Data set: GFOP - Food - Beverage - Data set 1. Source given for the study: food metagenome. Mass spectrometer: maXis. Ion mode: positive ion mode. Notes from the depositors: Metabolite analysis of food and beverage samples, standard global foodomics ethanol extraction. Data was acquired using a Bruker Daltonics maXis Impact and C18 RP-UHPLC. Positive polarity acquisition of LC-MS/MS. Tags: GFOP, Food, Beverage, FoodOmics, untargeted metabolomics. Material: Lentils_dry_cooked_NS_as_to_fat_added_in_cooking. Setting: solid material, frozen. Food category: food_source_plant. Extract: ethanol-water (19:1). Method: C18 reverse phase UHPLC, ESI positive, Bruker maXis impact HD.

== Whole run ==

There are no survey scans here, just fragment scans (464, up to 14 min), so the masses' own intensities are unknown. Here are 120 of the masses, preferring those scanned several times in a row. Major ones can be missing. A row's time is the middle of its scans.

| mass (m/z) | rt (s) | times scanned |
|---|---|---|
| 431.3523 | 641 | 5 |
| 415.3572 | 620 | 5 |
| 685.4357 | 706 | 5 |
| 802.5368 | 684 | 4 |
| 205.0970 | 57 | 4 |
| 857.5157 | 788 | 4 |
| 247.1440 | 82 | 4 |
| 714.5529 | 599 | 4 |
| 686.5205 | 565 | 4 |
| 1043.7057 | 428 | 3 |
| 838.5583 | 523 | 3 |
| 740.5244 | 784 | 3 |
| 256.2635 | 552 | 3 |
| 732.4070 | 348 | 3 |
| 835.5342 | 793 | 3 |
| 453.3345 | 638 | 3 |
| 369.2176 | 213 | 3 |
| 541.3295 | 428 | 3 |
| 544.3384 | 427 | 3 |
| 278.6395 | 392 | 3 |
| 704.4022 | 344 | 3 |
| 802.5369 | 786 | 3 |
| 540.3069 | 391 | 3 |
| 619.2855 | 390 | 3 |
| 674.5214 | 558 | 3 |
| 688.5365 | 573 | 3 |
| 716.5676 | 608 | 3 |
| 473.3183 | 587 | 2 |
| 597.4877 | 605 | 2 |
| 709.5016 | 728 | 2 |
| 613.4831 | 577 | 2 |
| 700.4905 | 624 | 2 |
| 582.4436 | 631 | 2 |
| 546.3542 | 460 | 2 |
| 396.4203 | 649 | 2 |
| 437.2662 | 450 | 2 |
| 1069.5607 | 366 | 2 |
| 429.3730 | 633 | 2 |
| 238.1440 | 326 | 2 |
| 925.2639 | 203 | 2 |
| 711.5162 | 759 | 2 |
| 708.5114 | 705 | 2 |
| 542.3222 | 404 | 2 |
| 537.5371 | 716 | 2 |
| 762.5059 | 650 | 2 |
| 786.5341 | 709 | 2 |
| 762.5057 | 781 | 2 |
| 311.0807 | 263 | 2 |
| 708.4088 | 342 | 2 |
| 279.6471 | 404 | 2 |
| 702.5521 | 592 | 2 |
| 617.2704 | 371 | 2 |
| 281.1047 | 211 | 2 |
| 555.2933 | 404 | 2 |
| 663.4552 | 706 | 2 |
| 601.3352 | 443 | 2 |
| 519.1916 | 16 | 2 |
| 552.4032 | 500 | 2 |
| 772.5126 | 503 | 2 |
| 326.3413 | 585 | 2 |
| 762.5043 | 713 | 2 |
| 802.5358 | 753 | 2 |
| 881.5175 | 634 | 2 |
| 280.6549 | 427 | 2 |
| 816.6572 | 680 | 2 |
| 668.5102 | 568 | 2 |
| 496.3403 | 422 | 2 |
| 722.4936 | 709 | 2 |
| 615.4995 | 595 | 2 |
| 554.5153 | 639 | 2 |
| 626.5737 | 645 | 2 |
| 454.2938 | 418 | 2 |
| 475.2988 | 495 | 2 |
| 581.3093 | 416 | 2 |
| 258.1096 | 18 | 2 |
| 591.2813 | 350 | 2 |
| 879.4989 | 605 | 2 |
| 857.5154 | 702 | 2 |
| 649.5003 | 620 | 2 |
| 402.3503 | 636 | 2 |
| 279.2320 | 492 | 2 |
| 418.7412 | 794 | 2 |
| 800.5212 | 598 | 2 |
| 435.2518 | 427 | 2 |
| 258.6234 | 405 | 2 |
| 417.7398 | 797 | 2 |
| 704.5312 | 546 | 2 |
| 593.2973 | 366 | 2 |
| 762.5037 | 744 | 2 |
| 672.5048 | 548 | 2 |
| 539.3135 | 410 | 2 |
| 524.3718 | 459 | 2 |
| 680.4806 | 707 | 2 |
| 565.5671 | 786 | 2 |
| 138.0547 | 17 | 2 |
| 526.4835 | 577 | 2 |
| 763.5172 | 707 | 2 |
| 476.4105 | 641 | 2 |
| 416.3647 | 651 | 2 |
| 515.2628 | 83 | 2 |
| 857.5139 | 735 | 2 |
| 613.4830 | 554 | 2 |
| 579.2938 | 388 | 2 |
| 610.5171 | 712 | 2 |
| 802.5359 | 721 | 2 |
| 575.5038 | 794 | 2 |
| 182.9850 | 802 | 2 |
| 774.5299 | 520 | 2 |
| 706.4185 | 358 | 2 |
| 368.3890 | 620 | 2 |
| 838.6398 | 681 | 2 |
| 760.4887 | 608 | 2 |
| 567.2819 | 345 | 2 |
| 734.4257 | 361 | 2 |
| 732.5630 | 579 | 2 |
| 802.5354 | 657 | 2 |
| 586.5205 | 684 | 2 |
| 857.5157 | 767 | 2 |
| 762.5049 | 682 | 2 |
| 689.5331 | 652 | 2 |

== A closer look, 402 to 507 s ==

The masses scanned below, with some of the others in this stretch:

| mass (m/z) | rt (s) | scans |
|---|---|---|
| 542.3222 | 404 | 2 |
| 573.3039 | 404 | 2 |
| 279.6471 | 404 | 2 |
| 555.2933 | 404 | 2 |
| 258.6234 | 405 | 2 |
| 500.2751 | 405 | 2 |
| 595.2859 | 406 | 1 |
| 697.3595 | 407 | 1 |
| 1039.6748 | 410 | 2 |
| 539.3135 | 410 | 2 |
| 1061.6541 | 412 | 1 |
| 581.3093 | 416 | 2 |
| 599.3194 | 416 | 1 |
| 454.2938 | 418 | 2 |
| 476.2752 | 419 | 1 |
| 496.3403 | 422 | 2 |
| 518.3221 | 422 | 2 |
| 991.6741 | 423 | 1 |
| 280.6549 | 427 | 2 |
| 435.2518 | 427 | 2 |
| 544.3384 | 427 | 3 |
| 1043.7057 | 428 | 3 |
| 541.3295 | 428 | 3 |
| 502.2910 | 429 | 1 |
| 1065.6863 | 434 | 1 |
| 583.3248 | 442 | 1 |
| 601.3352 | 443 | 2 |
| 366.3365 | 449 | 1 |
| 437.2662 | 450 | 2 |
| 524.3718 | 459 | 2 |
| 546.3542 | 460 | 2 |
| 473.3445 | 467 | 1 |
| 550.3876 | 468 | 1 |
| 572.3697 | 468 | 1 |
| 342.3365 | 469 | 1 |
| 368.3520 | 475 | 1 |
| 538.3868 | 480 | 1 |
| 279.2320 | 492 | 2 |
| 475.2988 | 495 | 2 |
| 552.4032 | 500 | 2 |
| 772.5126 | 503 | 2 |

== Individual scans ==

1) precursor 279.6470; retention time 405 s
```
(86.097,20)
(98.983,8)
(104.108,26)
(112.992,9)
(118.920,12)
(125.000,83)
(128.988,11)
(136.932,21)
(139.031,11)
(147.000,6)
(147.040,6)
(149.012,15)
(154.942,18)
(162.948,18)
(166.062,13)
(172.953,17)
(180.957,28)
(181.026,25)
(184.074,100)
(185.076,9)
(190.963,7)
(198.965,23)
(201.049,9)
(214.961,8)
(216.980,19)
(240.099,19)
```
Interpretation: Formula: undetermined. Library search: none.

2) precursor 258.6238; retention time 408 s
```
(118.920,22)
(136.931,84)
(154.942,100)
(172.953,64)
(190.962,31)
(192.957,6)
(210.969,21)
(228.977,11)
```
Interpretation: Reads as inorganic or metal-containing ion.

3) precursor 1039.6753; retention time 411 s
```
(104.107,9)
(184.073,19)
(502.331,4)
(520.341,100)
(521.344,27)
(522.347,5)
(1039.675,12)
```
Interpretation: Tentative composition C52H101N2O14P2+. Much of the strong signal is not assigned to this ion.

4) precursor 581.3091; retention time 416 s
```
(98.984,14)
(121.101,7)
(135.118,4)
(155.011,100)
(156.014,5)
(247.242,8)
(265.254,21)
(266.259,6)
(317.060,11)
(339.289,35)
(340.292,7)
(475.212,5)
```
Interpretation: Tentatively the lipid LPI 18:1 (C27H51O12P, [M+H-H2O]+).
Fragment ions: m/z 98.984 H4O4P+ | m/z 121.101 C9H13+ | m/z 155.011 C3H8O5P+ | m/z 247.242 C18H31+ | m/z 265.254 C18H33O+ | m/z 339.289 C21H39O3+

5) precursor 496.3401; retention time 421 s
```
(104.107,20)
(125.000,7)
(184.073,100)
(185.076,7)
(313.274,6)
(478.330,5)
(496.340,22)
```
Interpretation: LPC 16:0, C24H50NO7P, [M+H]+; lysophosphatidylcholine by its class-specific fragments. Branching and the place of the chain on the backbone are not determined.
Fragment ions: m/z 104.107 C5H14NO+ | m/z 125.000 C2H6O4P+ | m/z 184.073 C5H15NO4P+ | m/z 313.274 C19H37O3+ | m/z 478.330 C24H49NO6P+ (loss of H2O) | m/z 496.340 precursor

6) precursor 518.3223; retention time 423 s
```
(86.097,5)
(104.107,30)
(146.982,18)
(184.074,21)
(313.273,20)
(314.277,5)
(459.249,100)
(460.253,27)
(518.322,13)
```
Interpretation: Elutes with scan 5, and together they fit one molecule, C24H50NO7P, as [M+H]+ there and [M+Na]+ here. [M+Na]+ of C24H50NO7P. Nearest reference: LPC 16:0; the fit is partial.
Fragment ions: m/z 86.097 C5H12N+ | m/z 104.107 C5H14NO+ | m/z 146.982 C2H5NaO4P+ | m/z 313.273 C19H37O3+ | m/z 459.249 C21H41NaO7P+ (loss of C3H9N) | m/z 518.322 precursor

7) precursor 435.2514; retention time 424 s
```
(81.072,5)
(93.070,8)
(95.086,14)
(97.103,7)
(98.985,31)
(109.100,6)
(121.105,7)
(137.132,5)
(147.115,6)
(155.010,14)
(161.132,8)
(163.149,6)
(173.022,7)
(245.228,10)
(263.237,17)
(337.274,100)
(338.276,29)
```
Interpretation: Tentatively the lipid LPA 18:2 (C21H39O7P, [M+H]+).
Fragment ions: m/z 93.070 C7H9+ | m/z 95.086 C7H11+ | m/z 98.985 H4O4P+ | m/z 137.132 C10H17+ | m/z 155.010 C3H8O5P+ | m/z 161.132 C12H17+ | m/z 163.149 C12H19+ | m/z 173.022 C3H10O6P+ | m/z 245.228 C18H29+ | m/z 263.237 C18H31O+ | m/z 337.274 C21H37O3+ (loss of H3PO4)

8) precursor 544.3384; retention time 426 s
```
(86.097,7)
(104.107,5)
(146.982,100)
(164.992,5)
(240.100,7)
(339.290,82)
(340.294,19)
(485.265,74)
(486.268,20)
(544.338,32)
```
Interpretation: C26H52NNaO7P+; most likely C26H52NO7P as [M+Na]+. No structure assigned. Class: Glycerophospholipids.
Fragment ions: m/z 86.097 C5H12N+ | m/z 104.107 C5H14NO+ | m/z 146.982 C2H5NaO4P+ | m/z 164.992 C2H7NaO5P+ | m/z 339.290 C21H39O3+ | m/z 485.265 C23H43NaO7P+ (loss of C3H9N) | m/z 544.338 precursor

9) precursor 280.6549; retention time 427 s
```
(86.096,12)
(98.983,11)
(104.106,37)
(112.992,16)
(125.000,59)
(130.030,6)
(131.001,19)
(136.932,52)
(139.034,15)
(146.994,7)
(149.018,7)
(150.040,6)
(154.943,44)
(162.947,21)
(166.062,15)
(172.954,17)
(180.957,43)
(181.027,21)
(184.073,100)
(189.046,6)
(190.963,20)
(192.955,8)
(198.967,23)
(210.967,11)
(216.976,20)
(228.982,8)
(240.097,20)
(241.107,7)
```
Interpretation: Reads as inorganic or metal-containing ion. A better scan would help confirm this.

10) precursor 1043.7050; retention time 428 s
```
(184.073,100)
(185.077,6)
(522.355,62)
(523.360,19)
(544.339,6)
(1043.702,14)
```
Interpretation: Comes out with scan 8, and the two masses fit one molecule, C26H52NO7P, as [M+Na]+ there and [2M+H]+ here. The ion is then C52H105N2O14P2+.
Fragment ions: m/z 184.073 C5H15NO4P+ | m/z 1043.702 precursor

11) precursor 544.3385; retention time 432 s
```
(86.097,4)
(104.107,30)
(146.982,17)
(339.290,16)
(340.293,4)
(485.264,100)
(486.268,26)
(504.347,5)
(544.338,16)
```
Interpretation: Tentative: LPC 18:1 (C26H52NO7P, [M+Na]+).
Fragment ions: m/z 86.097 C5H12N+ | m/z 104.107 C5H14NO+ | m/z 146.982 C2H5NaO4P+ | m/z 339.290 C21H39O3+ | m/z 485.264 C23H43NaO7P+ (loss of C3H9N)

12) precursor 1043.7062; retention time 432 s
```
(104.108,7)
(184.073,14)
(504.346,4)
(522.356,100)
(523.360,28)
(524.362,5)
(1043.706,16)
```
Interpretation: Comes out with scan 11, and together they fit one molecule, C26H52NO7P, as [M+Na]+ there and [2M+H]+ here. That would make the ion C52H105N2O14P2+.

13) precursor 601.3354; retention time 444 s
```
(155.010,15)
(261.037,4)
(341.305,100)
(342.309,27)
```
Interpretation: Probably LPI 18:0, C27H53O12P, as [M+H]+.
Fragment ions: m/z 155.010 C3H8O5P+ | m/z 261.037 C6H14O9P+ | m/z 341.305 C21H41O3+

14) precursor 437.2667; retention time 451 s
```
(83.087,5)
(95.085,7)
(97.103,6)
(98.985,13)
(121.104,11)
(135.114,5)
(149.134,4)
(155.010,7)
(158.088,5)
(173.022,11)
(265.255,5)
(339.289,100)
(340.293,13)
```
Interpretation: C21H42O7P+; most likely C21H41O7P as [M+H]+. No structure assigned. Class: Glycerophospholipids. A better scan would help confirm this.
Fragment ions: m/z 83.087 C6H11+ | m/z 95.085 C7H11+ | m/z 155.010 C3H8O5P+ | m/z 173.022 C3H10O6P+ | m/z 339.289 C21H39O3+ (loss of H3PO4)

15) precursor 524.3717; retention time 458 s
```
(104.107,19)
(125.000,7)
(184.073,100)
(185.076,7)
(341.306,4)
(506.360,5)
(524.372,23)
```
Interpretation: Lipid: LPC 18:0 (C26H54NO7P, [M+H]+).
Fragment ions: m/z 104.107 C5H14NO+ | m/z 125.000 C2H6O4P+ | m/z 184.073 C5H15NO4P+ | m/z 341.306 C21H41O3+ | m/z 506.360 C26H53NO6P+ (loss of H2O) | m/z 524.372 precursor

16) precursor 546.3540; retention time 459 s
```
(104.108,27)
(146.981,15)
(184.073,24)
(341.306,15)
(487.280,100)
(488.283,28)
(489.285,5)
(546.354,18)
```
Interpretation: Appears at about the same time as scan 15, and together they fit one molecule, C26H54NO7P, as [M+H]+ there and [M+Na]+ here. C26H54NO7P, [M+Na]+: LPC 18:0 or an isomer (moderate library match). The spectrum gives chain length, not branching or attachment site.
Fragment ions: m/z 104.108 C5H14NO+ | m/z 146.981 C2H5NaO4P+ | m/z 341.306 C21H41O3+ | m/z 487.280 C23H45NaO7P+ (loss of C3H9N) | m/z 546.354 precursor

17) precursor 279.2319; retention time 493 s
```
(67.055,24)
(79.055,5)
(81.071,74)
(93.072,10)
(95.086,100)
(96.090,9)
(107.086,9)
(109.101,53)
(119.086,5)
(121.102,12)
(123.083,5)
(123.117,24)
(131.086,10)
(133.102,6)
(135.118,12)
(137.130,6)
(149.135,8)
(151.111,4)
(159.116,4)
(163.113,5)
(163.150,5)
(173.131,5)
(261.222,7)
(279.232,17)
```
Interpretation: Probably FA 18:3, C18H30O2, as [M+H]+.
Fragment ions: m/z 67.055 C5H7+ | m/z 79.055 C6H7+ | m/z 81.071 C6H9+ | m/z 95.086 C7H11+ | m/z 107.086 C8H11+ | m/z 109.101 C8H13+ | m/z 119.086 C9H11+ | m/z 121.102 C9H13+ | m/z 123.117 C9H15+ | m/z 131.086 C10H11+ | m/z 133.102 C10H13+ | m/z 135.118 C10H15+ | m/z 261.222 C18H29O+ (loss of H2O) | m/z 279.232 precursor

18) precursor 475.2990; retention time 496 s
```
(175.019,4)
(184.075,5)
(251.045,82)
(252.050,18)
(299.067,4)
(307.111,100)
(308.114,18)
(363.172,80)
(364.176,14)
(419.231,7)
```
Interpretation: C28H44O4P+; most likely C28H43O4P as [M+H]+. No structure assigned.
Fragment ions: m/z 307.111 C16H20O4P+ | m/z 363.172 C20H28O4P+

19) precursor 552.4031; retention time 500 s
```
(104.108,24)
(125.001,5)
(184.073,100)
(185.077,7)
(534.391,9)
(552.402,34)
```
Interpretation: lysophosphatidylcholine; LPC 20:0; C28H58NO7P; [M+H]+. Branching and the place of the chain on the backbone are not determined.
Fragment ions: m/z 104.108 C5H14NO+ | m/z 125.001 C2H6O4P+ | m/z 184.073 C5H15NO4P+ | m/z 534.391 C28H57NO6P+ (loss of H2O) | m/z 552.402 precursor

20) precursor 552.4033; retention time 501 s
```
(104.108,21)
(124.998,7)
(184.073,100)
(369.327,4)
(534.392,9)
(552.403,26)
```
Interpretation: Lipid: LPC 20:0 (C28H58NO7P, [M+H]+).
Fragment ions: m/z 104.108 C5H14NO+ | m/z 184.073 C5H15NO4P+ | m/z 534.392 C28H57NO6P+ (loss of H2O) | m/z 552.403 precursor

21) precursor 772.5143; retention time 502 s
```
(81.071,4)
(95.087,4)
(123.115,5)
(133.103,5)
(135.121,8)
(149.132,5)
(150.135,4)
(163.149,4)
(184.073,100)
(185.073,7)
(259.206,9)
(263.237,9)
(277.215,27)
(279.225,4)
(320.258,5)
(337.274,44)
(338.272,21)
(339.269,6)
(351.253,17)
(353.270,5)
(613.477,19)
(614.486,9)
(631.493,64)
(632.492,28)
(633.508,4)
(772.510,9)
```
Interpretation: Composition C41H75NO10P+; not identified further.
Fragment ions: m/z 149.132 C11H17+ | m/z 163.149 C12H19+ | m/z 184.073 C5H15NO4P+ | m/z 259.206 C18H27O+ | m/z 263.237 C18H31O+ | m/z 320.258 C20H34NO2+ | m/z 337.274 C21H37O3+ | m/z 339.269 C24H35O+ | m/z 351.253 C21H35O4+ | m/z 353.270 C21H37O4+ | m/z 613.477 C39H66O3P+ | m/z 631.493 C39H67O6+ | m/z 632.492 C38H66NO6+ | m/z 633.508 C39H69O6+ | m/z 772.510 precursor

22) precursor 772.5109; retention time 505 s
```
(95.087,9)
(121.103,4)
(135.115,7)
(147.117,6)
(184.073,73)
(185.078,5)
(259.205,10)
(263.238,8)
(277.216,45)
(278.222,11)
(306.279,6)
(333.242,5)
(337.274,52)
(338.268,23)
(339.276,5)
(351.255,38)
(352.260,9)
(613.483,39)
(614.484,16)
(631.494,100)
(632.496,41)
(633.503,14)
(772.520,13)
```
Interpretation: Composition C41H75NO10P+; not identified further.
Fragment ions: m/z 95.087 C7H11+ | m/z 147.117 C11H15+ | m/z 184.073 C5H15NO4P+ | m/z 259.205 C18H27O+ | m/z 263.238 C18H31O+ | m/z 277.216 C18H29O2+ | m/z 306.279 C20H36NO+ | m/z 333.242 C21H33O3+ | m/z 337.274 C21H37O3+ | m/z 338.268 C20H36NO3+ | m/z 351.255 C21H35O4+ | m/z 614.484 C39H67O3P+• | m/z 631.494 C39H67O6+ | m/z 633.503 C39H70O4P+ | m/z 772.520 precursor

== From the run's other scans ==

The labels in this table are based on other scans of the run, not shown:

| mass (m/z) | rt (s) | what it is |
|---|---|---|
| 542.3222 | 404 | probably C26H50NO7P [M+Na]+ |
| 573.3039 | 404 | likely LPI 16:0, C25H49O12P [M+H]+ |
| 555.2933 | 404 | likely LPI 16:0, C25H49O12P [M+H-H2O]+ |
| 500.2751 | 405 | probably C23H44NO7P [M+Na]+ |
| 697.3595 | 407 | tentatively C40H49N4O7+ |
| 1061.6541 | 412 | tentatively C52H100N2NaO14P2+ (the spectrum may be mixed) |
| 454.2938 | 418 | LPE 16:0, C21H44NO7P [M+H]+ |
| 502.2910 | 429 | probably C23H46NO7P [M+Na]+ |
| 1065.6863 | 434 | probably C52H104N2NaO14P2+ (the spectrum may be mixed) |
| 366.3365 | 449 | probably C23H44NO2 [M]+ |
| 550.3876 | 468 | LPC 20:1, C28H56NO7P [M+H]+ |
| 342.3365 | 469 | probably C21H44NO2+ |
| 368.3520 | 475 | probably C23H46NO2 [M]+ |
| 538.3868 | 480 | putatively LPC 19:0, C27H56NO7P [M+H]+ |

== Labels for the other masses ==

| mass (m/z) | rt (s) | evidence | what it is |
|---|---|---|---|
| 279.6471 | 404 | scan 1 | unknown |
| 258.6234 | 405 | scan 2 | probably an inorganic or metal-containing ion |
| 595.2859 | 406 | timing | probably [M+Na]+ of the molecule that gives 573.3039 (likely LPI 16:0) |
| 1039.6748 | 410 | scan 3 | tentatively C52H101N2O14P2+ (the spectrum may be mixed) |
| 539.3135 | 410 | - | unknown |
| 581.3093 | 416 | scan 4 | tentatively LPI 18:1, C27H51O12P [M+H-H2O]+ |
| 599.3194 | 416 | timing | probably [M+H]+ of the molecule that gives 581.3093 (tentatively LPI 18:1) |
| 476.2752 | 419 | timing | probably [M+Na]+ of the molecule that gives 454.2938 (LPE 16:0) |
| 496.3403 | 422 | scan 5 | LPC 16:0, C24H50NO7P [M+H]+ |
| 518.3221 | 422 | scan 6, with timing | probably [M+Na]+ of the molecule that gives 496.3403 (LPC 16:0) |
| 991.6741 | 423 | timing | probably [2M+H]+ of the molecule that gives 496.3403 (LPC 16:0) |
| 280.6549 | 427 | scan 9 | probably an inorganic or metal-containing ion |
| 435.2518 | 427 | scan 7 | tentatively LPA 18:2, C21H39O7P [M+H]+ |
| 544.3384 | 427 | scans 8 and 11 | tentatively LPC 18:1 or an isomer, C26H52NO7P [M+Na]+ |
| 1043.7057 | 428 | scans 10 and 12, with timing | probably [2M+H]+ of the molecule that gives 544.3384 (tentatively LPC 18:1 or an isomer) |
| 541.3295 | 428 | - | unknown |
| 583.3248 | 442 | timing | probably [M+H-H2O]+ of the molecule that gives 601.3352 (likely LPI 18:0) |
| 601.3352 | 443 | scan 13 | likely LPI 18:0, C27H53O12P [M+H]+ |
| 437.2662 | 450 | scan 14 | probably C21H41O7P [M+H]+ |
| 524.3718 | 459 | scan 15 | LPC 18:0, C26H54NO7P [M+H]+ |
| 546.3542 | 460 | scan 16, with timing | probably [M+Na]+ of the molecule that gives 524.3718 (LPC 18:0) |
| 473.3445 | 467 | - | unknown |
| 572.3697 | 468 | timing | probably [M+Na]+ of the molecule that gives 550.3876 (LPC 20:1) |
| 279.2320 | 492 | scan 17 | likely FA 18:3, C18H30O2 [M+H]+ |
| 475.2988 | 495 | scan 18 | probably C28H43O4P [M+H]+ |
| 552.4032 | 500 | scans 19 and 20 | LPC 20:0, C28H58NO7P [M+H]+ |
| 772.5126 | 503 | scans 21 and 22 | C41H75NO10P+ |

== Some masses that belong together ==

- At 404 s, 2 masses probably come from one molecule, likely LPI 16:0 (C25H49O12P): 573.3039 [M+H]+ and 595.2859 [M+Na]+.
- At 416 s, 2 masses probably come from one molecule, tentatively LPI 18:1 (C27H51O12P): 581.3093 [M+H-H2O]+ and 599.3194 [M+H]+.
- At 418 s, 2 masses probably come from one molecule, LPE 16:0 (C21H44NO7P): 454.2938 [M+H]+ and 476.2752 [M+Na]+.
- At 422 s, 3 masses probably come from one molecule, LPC 16:0 (C24H50NO7P): 496.3403 [M+H]+, 518.3221 [M+Na]+ and 991.6741 [2M+H]+.
- At 427 s, 2 masses probably come from one molecule, tentatively LPC 18:1 or an isomer (C26H52NO7P): 544.3384 [M+Na]+ and 1043.7057 [2M+H]+.
- At 443 s, 2 masses probably come from one molecule, likely LPI 18:0 (C27H53O12P): 601.3352 [M+H]+ and 583.3248 [M+H-H2O]+.
- At 459 s, 2 masses probably come from one molecule, LPC 18:0 (C26H54NO7P): 524.3718 [M+H]+ and 546.3542 [M+Na]+.
- At 468 s, 2 masses probably come from one molecule, LPC 20:1 (C28H56NO7P): 550.3876 [M+H]+ and 572.3697 [M+Na]+.